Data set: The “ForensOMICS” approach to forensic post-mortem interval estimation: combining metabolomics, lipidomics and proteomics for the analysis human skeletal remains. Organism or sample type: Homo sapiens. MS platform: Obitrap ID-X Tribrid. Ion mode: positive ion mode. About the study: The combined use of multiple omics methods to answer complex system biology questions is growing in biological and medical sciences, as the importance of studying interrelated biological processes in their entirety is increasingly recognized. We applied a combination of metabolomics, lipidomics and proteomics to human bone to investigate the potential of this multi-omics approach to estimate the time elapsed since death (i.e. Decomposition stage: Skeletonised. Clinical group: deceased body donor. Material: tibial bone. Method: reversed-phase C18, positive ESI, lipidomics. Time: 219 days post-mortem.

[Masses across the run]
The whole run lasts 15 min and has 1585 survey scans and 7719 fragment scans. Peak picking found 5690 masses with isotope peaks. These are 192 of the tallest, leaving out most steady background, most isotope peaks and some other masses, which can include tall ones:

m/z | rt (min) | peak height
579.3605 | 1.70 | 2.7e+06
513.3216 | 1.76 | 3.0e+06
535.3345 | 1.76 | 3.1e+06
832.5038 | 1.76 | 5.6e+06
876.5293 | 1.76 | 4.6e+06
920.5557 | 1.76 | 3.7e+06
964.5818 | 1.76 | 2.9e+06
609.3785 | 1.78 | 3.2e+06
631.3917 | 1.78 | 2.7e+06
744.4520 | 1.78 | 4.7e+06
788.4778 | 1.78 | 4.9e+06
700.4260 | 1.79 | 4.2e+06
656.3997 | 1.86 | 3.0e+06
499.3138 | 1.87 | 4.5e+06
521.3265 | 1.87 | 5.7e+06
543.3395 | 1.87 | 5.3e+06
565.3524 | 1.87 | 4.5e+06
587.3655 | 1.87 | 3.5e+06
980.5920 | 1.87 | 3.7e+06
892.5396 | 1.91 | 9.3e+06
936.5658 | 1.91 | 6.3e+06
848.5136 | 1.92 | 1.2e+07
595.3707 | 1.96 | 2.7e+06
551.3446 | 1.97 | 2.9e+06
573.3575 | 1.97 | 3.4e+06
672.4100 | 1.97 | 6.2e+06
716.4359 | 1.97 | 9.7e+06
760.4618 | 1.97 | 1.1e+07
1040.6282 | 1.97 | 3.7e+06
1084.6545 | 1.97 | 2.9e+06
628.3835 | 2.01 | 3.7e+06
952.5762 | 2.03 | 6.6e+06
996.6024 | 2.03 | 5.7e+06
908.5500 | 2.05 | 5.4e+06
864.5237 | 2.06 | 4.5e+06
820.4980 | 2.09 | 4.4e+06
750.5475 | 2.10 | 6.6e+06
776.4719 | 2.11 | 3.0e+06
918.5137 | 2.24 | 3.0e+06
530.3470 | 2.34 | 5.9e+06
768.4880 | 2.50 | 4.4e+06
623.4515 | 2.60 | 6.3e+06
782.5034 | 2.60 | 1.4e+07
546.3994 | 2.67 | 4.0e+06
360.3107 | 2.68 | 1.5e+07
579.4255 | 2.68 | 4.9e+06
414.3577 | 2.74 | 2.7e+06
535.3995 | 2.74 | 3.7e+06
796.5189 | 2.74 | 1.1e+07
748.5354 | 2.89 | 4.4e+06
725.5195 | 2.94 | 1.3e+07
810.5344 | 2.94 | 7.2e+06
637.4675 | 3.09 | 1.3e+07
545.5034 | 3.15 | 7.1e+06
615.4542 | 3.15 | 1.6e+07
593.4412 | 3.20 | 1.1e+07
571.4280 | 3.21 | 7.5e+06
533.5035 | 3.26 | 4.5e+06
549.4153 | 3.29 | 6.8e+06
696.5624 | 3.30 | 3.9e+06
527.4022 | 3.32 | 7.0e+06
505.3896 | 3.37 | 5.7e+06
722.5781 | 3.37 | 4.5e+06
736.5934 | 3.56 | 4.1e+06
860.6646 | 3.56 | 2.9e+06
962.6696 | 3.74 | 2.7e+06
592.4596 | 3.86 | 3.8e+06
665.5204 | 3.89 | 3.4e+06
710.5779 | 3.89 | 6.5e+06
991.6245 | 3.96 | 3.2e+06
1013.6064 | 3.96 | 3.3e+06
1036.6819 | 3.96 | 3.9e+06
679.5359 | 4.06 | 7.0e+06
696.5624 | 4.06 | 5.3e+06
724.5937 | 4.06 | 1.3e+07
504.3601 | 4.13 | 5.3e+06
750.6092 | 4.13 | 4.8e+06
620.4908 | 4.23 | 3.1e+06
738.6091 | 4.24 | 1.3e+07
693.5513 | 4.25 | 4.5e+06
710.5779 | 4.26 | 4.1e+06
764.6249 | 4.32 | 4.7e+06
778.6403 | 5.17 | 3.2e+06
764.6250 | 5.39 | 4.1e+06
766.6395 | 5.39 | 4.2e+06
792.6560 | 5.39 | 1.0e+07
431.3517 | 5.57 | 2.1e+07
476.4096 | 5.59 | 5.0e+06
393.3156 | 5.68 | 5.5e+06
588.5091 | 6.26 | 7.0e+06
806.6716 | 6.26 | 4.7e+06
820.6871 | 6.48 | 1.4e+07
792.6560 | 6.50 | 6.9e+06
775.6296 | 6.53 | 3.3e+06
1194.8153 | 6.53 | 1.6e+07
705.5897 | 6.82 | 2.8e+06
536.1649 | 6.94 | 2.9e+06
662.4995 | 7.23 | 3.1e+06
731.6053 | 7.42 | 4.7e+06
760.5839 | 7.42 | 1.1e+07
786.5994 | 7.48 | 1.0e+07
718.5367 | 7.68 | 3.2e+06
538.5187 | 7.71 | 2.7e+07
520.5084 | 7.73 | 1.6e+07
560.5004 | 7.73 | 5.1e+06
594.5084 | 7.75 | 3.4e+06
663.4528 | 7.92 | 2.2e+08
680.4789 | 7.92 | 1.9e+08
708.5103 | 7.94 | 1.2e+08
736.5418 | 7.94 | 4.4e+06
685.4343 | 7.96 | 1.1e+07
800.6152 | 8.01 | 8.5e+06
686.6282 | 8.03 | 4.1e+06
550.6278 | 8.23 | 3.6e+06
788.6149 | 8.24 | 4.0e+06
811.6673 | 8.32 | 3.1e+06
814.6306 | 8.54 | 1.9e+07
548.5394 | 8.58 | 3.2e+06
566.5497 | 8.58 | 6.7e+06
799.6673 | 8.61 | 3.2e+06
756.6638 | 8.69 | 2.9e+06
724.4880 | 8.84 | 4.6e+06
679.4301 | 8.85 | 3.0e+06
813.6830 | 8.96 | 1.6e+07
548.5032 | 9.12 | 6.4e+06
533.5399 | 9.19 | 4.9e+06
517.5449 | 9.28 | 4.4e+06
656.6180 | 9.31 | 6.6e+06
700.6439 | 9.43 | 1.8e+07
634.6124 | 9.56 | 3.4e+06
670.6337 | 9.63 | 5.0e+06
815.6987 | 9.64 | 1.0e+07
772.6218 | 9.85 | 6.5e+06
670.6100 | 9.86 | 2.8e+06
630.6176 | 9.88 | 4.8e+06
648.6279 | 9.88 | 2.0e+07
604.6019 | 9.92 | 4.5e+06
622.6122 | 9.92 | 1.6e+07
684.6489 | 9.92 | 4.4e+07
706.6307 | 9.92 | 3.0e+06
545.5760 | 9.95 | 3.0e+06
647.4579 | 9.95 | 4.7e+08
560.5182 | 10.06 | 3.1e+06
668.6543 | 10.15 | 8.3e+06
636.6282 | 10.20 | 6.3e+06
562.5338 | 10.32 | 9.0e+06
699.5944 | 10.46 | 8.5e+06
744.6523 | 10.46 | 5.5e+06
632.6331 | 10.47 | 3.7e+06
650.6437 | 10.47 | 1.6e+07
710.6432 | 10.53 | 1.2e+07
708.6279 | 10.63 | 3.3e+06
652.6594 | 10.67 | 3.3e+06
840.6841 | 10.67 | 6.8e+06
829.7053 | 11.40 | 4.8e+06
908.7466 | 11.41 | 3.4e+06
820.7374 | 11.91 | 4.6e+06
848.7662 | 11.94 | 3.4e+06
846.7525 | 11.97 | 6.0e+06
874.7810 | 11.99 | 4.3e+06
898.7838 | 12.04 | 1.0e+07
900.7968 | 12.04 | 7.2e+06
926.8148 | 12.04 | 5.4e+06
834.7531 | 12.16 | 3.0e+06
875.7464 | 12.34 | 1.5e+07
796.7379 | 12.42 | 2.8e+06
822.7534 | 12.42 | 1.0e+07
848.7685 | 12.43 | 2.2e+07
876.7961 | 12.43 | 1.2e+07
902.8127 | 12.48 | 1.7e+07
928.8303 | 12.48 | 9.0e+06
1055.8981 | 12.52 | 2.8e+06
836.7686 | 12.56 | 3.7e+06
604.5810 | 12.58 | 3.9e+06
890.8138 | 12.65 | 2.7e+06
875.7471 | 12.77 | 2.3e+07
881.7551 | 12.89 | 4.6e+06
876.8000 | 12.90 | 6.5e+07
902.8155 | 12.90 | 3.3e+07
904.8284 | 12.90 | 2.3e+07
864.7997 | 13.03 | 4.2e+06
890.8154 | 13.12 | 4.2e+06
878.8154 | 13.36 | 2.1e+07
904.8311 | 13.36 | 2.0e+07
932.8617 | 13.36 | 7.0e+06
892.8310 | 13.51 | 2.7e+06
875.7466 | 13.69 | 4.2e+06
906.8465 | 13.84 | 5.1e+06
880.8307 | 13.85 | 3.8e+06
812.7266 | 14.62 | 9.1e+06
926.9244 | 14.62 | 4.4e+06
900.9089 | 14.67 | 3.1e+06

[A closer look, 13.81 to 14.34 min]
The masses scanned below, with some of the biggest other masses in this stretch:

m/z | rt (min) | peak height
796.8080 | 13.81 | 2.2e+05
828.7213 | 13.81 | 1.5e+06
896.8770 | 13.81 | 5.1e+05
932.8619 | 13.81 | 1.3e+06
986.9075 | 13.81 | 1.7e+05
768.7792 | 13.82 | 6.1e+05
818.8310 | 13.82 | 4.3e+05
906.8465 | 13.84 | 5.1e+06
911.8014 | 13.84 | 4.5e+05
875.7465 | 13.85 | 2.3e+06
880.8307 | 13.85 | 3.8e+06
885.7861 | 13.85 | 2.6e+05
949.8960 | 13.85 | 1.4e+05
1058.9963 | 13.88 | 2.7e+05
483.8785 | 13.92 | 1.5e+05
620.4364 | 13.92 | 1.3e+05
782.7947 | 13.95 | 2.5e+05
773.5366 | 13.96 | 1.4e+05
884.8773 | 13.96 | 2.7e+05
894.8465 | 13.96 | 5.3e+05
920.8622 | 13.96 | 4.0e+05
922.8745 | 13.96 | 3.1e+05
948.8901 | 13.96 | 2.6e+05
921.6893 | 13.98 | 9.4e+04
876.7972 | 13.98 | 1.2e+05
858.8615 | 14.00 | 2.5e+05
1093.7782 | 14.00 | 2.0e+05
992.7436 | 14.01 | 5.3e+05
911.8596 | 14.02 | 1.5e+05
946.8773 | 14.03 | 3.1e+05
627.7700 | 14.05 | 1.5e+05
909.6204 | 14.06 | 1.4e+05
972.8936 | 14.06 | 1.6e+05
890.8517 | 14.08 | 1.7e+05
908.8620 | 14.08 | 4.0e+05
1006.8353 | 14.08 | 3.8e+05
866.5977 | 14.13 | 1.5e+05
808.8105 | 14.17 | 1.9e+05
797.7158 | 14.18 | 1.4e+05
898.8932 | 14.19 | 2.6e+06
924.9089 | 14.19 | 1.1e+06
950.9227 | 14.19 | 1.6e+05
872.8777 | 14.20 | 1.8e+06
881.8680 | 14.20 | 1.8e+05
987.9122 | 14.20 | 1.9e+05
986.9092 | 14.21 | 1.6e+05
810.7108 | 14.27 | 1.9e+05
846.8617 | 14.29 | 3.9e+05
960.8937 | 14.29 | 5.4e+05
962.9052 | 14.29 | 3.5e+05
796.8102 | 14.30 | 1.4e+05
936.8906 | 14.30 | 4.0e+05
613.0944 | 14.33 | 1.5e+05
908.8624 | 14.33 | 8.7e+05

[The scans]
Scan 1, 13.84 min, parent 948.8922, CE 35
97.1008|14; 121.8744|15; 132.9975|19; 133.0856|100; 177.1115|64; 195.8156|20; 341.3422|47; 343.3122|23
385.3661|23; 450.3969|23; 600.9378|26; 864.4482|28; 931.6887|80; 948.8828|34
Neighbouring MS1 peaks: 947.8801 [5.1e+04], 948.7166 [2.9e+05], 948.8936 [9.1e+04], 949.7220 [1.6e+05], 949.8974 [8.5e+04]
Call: Best ion formula, uncertain: C60H118NO6+. This scan alone may not settle the call. The spectrum may be mixed.

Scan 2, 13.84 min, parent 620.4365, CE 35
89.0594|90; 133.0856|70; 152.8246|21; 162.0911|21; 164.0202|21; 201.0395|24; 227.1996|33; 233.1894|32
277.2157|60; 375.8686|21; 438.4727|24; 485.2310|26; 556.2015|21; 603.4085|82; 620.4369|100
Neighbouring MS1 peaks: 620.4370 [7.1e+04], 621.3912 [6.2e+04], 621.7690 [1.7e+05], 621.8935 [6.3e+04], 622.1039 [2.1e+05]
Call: Ion formula C32H62NO10+; adduct and structure open. Estimated probability 0.97.
Annotated peaks:
89.0594 C4H9O2+
162.0911 C10H12NO+
201.0395 C8H9O6+
227.1996 C14H27O2+
233.1894 C16H25O+
277.2157 C18H29O2+
603.4085 C32H59O10+ (NH3 lost)
620.4369 C32H62NO10+ precursor

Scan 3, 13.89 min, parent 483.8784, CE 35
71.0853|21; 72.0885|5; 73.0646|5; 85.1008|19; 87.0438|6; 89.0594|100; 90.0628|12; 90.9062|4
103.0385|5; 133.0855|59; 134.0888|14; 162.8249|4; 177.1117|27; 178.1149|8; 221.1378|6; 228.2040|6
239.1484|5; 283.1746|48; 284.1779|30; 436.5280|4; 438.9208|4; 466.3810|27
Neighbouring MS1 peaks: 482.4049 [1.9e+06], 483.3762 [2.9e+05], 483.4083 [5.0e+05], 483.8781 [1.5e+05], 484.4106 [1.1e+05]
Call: Low-mass fragments fit 103.0385 C4H7O3+, 89.0594 C4H9O2+, 87.0438 C4H7O2+, 85.1008 C6H13+, 71.0853 C5H11+. Often a marker: 89.0594 (polyethylene glycol unit); isomers are possible. The spectrum may be mixed.

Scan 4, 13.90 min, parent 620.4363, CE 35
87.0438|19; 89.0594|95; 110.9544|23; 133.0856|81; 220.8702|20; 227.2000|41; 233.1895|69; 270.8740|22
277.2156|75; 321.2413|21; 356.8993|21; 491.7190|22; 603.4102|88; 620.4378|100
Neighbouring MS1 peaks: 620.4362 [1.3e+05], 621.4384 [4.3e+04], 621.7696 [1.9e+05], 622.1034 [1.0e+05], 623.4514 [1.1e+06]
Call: Likely formula C32H58O10 ([M+NH4]+, ion C32H62NO10+). Estimated probability 0.94.
Structure candidates for C32H58O10 [M+NH4]+, most likely first:
29% Igepal CA, CC(C)(C)CC(C)(C)c1ccc(OCCOCCOCCOCCOCCOCCOCCOCCOCCO)cc1
17% CCCCCCCCc1ccc(OCCOCCOCCOCCOCCOCCOCCOCCOCCO)cc1
3% CCCCCCCCc1ccccc1OCCOCCOCCOCCOCCOCCOCCOCCOCCO
51% something else
Annotated peaks:
87.0438 C4H7O2+
89.0594 C4H9O2+
227.2000 C14H27O2+
233.1895 C16H25O+
277.2156 C18H29O2+
321.2413 C20H33O3+
603.4102 C32H59O10+ (NH3 lost)
620.4378 C32H62NO10+ precursor

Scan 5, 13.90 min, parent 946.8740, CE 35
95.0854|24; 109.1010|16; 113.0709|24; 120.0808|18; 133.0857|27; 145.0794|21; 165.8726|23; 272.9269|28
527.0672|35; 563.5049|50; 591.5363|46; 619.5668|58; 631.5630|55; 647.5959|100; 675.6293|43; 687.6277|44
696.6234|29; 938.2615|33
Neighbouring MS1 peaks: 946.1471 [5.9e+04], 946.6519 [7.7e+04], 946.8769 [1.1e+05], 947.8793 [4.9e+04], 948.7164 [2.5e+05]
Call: [M+NH4]+ of TG 57:2, C60H112O6 (rule-based lipid annotation).
Annotated peaks:
95.0854 C7H11+
109.1010 C8H13+
120.0808 C8H10N+
631.5630 C41H75O4+
647.5959 C42H79O4+
687.6277 C45H83O4+

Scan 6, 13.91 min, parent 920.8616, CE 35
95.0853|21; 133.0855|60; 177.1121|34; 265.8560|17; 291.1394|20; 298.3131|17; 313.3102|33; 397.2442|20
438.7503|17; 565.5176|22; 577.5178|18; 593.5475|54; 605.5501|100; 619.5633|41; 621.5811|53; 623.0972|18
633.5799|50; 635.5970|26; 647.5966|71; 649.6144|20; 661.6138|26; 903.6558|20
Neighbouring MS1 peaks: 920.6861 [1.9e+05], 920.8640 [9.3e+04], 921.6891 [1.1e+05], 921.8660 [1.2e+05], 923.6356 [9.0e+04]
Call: Likely formula C58H110O6 ([M+NH4]+, ion C58H114NO6+). Estimated probability 0.96. Likely class: Glycerolipids.
Annotated peaks:
95.0853 C7H11+
313.3102 C20H41O2+
565.5176 C36H69O4+
577.5178 C37H69O4+
593.5475 C38H73O4+
605.5501 C39H73O4+
619.5633 C40H75O4+
621.5811 C40H77O4+
633.5799 C41H77O4+
635.5970 C41H79O4+
647.5966 C42H79O4+

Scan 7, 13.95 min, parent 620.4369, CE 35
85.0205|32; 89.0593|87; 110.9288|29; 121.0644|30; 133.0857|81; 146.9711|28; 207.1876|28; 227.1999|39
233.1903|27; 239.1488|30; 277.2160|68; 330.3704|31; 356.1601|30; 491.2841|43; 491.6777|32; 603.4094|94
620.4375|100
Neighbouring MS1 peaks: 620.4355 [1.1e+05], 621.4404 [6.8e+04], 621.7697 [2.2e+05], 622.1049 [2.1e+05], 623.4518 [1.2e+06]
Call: Likely formula C32H58O10 ([M+NH4]+, ion C32H62NO10+). Estimated probability 0.93.
Structure candidates for C32H58O10 [M+NH4]+, most likely first:
29% Igepal CA, CC(C)(C)CC(C)(C)c1ccc(OCCOCCOCCOCCOCCOCCOCCOCCOCCO)cc1
17% CCCCCCCCc1ccc(OCCOCCOCCOCCOCCOCCOCCOCCOCCO)cc1
3% CCCCCCCCc1ccccc1OCCOCCOCCOCCOCCOCCOCCOCCOCCO
51% something else
Annotated peaks:
89.0593 C4H9O2+
121.0644 C8H9O+
227.1999 C14H27O2+
233.1903 C16H25O+
239.1488 C10H23O6+
277.2160 C18H29O2+
491.2841 C24H43O10+ (C8H19N lost)
603.4094 C32H59O10+ (NH3 lost)
620.4375 C32H62NO10+ precursor

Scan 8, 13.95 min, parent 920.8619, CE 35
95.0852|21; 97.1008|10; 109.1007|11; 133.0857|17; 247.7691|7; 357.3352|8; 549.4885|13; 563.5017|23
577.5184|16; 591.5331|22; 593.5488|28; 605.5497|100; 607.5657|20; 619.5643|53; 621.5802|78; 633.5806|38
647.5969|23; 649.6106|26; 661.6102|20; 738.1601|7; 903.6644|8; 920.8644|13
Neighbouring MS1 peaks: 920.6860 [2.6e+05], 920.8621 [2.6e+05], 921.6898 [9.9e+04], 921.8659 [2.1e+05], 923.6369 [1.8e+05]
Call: Lipid: TG 55:1 (C58H110O6, [M+NH4]+). Only the total of carbons and double bonds is known.
Annotated peaks:
95.0852 C7H11+
97.1008 C7H13+
109.1007 C8H13+
357.3352 C22H45O3+
563.5017 C36H67O4+
577.5184 C37H69O4+
591.5331 C38H71O4+
593.5488 C38H73O4+
605.5497 C39H73O4+
607.5657 C39H75O4+
619.5643 C40H75O4+
621.5802 C40H77O4+
633.5806 C41H77O4+
647.5969 C42H79O4+
649.6106 C42H81O4+
661.6102 C43H81O4+
920.8644 C58H114NO6+ precursor

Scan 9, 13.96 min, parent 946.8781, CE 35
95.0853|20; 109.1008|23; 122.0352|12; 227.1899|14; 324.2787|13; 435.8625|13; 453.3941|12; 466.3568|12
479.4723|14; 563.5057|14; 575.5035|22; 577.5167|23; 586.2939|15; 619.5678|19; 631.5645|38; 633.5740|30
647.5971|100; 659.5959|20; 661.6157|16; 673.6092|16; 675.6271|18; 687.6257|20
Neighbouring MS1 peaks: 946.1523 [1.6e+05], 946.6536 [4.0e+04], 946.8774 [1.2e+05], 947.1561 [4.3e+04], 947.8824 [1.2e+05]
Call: [M+NH4]+ of TG 57:2, C60H112O6 (rule-based lipid annotation). Only the total of carbons and double bonds is known.
Annotated peaks:
95.0853 C7H11+
109.1008 C8H13+
122.0352 C7H6O2+•
453.3941 C28H53O4+
575.5035 C37H67O4+
577.5167 C37H69O4+
631.5645 C41H75O4+
647.5971 C42H79O4+
659.5959 C43H79O4+
673.6092 C44H81O4+
675.6271 C44H83O4+
687.6257 C45H83O4+

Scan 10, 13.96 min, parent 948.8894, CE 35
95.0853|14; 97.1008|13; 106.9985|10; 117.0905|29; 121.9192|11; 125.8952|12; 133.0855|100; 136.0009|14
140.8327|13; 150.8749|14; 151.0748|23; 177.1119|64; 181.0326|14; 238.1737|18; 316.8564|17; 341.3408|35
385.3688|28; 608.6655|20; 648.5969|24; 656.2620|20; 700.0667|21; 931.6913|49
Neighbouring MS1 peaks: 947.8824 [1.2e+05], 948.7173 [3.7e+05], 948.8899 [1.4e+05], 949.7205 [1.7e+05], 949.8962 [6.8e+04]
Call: Best ion formula, uncertain: C60H118NO6+. This scan alone may not settle the call. Estimated probability 0.71. The spectrum may be mixed.
Annotated peaks:
95.0853 C7H11+
97.1008 C7H13+
117.0905 C6H13O2+
151.0748 C9H11O2+
341.3408 C22H45O2+
385.3688 C27H47N+•

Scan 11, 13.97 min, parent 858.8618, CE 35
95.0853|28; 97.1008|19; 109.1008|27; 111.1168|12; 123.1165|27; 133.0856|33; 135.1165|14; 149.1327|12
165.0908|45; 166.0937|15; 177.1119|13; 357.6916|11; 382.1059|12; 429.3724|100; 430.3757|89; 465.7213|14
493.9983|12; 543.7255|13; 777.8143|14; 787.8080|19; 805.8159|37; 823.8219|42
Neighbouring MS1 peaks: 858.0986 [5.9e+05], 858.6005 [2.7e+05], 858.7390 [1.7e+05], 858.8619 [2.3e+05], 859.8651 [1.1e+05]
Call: Best ion formula, uncertain: C57H112NO3+. Estimated probability 0.59. The spectrum may be mixed.
Annotated peaks:
95.0853 C7H11+
97.1008 C7H13+
109.1008 C8H13+
111.1168 C8H15+
123.1165 C9H15+
135.1165 C10H15+
149.1327 C11H17+
165.0908 C10H13O2+
429.3724 C29H49O2+
805.8159 C57H105O+ (2 H2O + NH3 lost)
823.8219 C57H107O2+ (H2O + NH3 lost)

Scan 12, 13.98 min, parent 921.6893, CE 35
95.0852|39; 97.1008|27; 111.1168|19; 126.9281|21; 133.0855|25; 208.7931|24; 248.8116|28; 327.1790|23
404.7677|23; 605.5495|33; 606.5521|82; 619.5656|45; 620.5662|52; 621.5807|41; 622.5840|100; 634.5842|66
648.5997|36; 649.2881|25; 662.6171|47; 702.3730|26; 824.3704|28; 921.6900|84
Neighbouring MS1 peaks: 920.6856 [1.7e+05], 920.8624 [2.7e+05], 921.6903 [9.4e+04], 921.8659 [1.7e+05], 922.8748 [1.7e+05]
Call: Low-mass fragments fit 111.1168 C8H15+, 97.1008 C7H13+, 95.0852 C7H11+. The spectrum may be mixed.

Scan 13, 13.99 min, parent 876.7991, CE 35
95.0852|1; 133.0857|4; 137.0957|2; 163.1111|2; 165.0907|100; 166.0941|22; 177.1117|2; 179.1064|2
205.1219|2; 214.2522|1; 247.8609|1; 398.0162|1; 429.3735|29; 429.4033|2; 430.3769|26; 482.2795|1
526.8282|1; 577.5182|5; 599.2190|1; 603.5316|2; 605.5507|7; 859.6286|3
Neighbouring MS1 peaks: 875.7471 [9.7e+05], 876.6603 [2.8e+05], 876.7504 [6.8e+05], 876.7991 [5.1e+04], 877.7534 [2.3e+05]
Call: Likely formula C55H102O6 ([M+NH4]+, ion C55H106NO6+). Estimated probability 0.92. Likely class: Glycerolipids. This scan alone may not settle the call. The spectrum may be mixed.
Annotated peaks:
165.0907 C10H13O2+
577.5182 C37H69O4+
605.5507 C39H73O4+

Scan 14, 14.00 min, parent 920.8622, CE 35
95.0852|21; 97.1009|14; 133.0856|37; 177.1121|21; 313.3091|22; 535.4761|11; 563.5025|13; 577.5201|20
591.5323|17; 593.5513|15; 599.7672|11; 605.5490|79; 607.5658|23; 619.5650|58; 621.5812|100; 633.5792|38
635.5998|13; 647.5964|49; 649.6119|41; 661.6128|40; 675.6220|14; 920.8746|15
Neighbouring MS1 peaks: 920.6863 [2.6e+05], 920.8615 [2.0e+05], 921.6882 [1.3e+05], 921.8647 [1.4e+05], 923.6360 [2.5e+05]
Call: Likely formula C58H110O6 ([M+NH4]+, ion C58H114NO6+). Estimated probability 0.94. Likely class: Glycerolipids.
Annotated peaks:
95.0852 C7H11+
97.1009 C7H13+
313.3091 C20H41O2+
563.5025 C36H67O4+
591.5323 C38H71O4+
605.5490 C39H73O4+
607.5658 C39H75O4+
619.5650 C40H75O4+
621.5812 C40H77O4+
633.5792 C41H77O4+
647.5964 C42H79O4+
649.6119 C42H81O4+
661.6128 C43H81O4+

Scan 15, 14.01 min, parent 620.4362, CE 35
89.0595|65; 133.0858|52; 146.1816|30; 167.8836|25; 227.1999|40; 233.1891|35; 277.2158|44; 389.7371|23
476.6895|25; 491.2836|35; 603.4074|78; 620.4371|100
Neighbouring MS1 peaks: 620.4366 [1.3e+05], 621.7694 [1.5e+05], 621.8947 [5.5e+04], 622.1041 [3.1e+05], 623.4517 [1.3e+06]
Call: Likely formula C32H58O10 ([M+NH4]+, ion C32H62NO10+). Estimated probability 0.93.
Structure candidates for C32H58O10 [M+NH4]+, most likely first:
29% Igepal CA, CC(C)(C)CC(C)(C)c1ccc(OCCOCCOCCOCCOCCOCCOCCOCCOCCO)cc1
17% CCCCCCCCc1ccc(OCCOCCOCCOCCOCCOCCOCCOCCOCCO)cc1
3% CCCCCCCCc1ccccc1OCCOCCOCCOCCOCCOCCOCCOCCOCCO
51% something else
Annotated peaks:
89.0595 C4H9O2+
227.1999 C14H27O2+
233.1891 C16H25O+
277.2158 C18H29O2+
491.2836 C24H43O10+ (C8H19N lost)
603.4074 C32H59O10+ (NH3 lost)
620.4371 C32H62NO10+ precursor

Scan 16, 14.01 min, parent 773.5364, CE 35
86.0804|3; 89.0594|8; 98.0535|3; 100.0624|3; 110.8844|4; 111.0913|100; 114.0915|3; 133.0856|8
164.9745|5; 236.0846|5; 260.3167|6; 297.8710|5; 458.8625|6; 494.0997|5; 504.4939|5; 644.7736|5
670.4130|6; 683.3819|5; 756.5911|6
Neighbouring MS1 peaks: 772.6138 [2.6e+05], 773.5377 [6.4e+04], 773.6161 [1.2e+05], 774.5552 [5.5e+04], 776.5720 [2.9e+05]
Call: Low-mass fragments fit 111.0913 C6H11N2+, 89.0594 C4H9O2+. The spectrum may be mixed.

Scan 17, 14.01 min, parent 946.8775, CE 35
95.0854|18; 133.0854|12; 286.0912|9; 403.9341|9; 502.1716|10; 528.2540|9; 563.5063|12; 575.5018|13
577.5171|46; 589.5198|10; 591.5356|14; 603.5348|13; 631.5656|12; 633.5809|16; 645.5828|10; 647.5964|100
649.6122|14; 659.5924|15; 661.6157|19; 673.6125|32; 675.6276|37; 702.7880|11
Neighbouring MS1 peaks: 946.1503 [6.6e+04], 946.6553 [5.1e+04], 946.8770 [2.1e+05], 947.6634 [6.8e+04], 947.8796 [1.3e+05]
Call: triacylglycerol; TG 57:2; C60H112O6; [M+NH4]+.
Annotated peaks:
95.0854 C7H11+
575.5018 C37H67O4+
577.5171 C37H69O4+
603.5348 C39H71O4+
631.5656 C41H75O4+
633.5809 C41H77O4+
647.5964 C42H79O4+
649.6122 C42H81O4+
673.6125 C44H81O4+
675.6276 C44H83O4+

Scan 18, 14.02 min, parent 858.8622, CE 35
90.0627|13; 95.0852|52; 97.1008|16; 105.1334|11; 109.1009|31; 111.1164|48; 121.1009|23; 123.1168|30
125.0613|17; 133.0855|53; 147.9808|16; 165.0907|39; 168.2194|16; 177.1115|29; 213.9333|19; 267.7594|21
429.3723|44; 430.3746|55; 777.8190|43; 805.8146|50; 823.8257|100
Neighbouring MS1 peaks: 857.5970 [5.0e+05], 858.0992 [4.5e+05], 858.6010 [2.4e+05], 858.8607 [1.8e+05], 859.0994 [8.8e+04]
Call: Best ion formula, uncertain: C57H112NO3+. Estimated probability 0.59. The spectrum may be mixed.
Annotated peaks:
95.0852 C7H11+
97.1008 C7H13+
109.1009 C8H13+
111.1164 C8H15+
121.1009 C9H13+
123.1168 C9H15+
165.0907 C10H13O2+
429.3723 C29H49O2+
777.8190 C56H105+
805.8146 C57H105O+ (2 H2O + NH3 lost)
823.8257 C57H107O2+ (H2O + NH3 lost)

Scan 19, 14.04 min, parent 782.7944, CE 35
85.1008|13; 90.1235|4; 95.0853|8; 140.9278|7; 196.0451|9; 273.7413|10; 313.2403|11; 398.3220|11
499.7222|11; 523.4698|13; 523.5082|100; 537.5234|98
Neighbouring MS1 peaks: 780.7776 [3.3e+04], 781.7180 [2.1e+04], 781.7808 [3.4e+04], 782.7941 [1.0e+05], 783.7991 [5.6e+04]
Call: Low-mass fragments fit 95.0853 C7H11+, 85.1008 C6H13+.

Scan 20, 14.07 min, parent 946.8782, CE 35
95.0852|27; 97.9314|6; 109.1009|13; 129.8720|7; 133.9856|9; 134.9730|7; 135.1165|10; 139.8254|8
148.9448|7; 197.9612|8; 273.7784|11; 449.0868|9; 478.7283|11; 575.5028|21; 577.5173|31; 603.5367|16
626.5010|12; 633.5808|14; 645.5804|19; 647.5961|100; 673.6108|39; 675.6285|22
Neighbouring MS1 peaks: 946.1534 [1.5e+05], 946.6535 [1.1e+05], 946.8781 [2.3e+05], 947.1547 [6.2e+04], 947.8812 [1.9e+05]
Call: triacylglycerol; TG 57:2; C60H112O6; [M+NH4]+.
Annotated peaks:
95.0852 C7H11+
109.1009 C8H13+
135.1165 C10H15+
575.5028 C37H67O4+
577.5173 C37H69O4+
633.5808 C41H77O4+
645.5804 C42H77O4+
647.5961 C42H79O4+
673.6108 C44H81O4+
675.6285 C44H83O4+

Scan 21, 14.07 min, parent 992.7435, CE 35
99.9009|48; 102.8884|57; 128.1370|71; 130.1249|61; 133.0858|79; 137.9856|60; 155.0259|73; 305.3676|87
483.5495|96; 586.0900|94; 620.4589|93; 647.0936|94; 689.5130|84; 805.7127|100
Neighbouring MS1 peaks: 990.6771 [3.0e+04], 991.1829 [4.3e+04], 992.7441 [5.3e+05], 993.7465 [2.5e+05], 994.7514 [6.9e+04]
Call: Ion formula C50H106NO17+; adduct and structure open. This scan alone may not settle the call. Much of the strong signal is not assigned to this ion.

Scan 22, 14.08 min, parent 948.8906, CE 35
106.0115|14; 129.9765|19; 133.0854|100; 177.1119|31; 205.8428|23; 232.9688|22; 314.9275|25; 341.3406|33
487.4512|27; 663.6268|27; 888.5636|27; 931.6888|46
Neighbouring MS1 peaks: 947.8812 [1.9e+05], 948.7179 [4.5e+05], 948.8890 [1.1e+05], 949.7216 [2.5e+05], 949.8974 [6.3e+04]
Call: Best ion formula, uncertain: C60H118NO6+. The spectrum may be mixed.
Annotated peaks:
341.3406 C22H45O2+
487.4512 C33H59O2+
663.6268 C43H83O4+

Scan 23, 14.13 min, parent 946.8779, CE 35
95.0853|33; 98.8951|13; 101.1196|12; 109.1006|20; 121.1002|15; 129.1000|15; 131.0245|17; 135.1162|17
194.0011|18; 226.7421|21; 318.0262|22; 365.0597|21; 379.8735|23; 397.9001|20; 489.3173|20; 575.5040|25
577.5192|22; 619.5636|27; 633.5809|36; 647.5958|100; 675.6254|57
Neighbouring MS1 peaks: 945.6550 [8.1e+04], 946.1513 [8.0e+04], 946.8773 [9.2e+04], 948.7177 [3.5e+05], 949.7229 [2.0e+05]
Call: triacylglycerol; TG 57:2; C60H112O6; [M+NH4]+.
Annotated peaks:
95.0853 C7H11+
109.1006 C8H13+
121.1002 C9H13+
135.1162 C10H15+
577.5192 C37H69O4+
619.5636 C40H75O4+
633.5809 C41H77O4+
647.5958 C42H79O4+
675.6254 C44H83O4+

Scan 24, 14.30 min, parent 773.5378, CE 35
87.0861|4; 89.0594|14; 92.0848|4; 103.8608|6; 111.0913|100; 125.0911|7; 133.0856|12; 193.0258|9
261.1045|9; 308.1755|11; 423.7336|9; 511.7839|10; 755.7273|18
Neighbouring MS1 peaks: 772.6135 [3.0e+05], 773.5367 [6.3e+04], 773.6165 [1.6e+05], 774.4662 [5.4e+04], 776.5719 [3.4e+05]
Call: Low-mass fragments fit 111.0913 C6H11N2+, 89.0594 C4H9O2+. The spectrum may be mixed.

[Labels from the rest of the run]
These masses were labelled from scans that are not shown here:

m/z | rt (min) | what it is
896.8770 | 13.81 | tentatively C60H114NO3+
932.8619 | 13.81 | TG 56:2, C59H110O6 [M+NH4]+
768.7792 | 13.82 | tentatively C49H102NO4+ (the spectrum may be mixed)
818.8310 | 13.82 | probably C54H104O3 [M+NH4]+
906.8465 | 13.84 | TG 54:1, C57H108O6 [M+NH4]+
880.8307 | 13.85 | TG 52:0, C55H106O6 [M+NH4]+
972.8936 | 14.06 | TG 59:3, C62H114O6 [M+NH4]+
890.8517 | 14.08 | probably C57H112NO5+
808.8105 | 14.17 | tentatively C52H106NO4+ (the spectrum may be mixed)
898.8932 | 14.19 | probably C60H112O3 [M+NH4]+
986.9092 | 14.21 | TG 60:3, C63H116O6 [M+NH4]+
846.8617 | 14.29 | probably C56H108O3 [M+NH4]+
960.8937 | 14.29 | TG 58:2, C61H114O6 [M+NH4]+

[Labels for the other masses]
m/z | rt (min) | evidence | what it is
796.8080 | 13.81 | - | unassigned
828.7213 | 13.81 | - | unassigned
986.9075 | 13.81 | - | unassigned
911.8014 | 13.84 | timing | probably [M+Na]+ of the molecule that gives 906.8465 (TG 54:1)
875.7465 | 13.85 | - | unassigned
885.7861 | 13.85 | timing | probably [M+Na]+ of the molecule that gives 880.8307 (TG 52:0)
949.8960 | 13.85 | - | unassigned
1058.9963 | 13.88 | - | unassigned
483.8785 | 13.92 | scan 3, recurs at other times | unassigned (perhaps background, or a peak's tail)
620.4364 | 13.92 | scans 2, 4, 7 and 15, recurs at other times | probably C32H58O10 [M+NH4]+ (perhaps background, or a peak's tail)
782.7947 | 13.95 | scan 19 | unassigned
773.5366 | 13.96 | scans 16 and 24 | unassigned
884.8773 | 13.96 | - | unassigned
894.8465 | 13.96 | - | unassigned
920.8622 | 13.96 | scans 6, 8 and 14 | TG 55:1, C58H110O6 [M+NH4]+
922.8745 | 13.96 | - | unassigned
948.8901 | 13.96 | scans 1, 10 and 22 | tentatively C60H118NO6+ (the spectrum may be mixed)
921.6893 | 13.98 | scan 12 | unassigned
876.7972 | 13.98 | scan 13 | probably C55H102O6 [M+NH4]+ (the spectrum may be mixed)
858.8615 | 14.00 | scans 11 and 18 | tentatively C57H112NO3+ (the spectrum may be mixed)
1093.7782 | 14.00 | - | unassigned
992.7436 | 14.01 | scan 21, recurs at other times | probably C50H106NO17+ (the spectrum may be mixed) (perhaps background, or a peak's tail)
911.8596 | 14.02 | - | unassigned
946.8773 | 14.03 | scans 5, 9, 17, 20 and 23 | TG 57:2, C60H112O6 [M+NH4]+
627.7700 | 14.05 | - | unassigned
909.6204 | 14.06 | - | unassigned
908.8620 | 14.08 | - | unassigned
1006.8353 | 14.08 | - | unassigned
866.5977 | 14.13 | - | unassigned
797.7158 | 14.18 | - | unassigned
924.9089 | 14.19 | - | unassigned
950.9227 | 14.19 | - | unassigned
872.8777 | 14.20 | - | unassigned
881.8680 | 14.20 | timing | probably [M+H]+ of the molecule that gives 898.8932 (C60H112O3)
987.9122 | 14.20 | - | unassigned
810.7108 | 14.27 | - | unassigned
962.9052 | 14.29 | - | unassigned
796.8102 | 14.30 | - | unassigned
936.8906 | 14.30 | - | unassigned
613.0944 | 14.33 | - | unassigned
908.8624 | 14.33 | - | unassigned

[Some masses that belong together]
- At 13.84 min, 2 masses probably come from one molecule, TG 54:1 (C57H108O6): 906.8465 [M+NH4]+ and 911.8014 [M+Na]+.
- At 13.85 min, 2 masses probably come from one molecule, TG 52:0 (C55H106O6): 880.8307 [M+NH4]+ and 885.7861 [M+Na]+.
- At 14.19 min, 2 masses probably come from one molecule, C60H112O3: 898.8932 [M+NH4]+ and 881.8680 [M+H]+.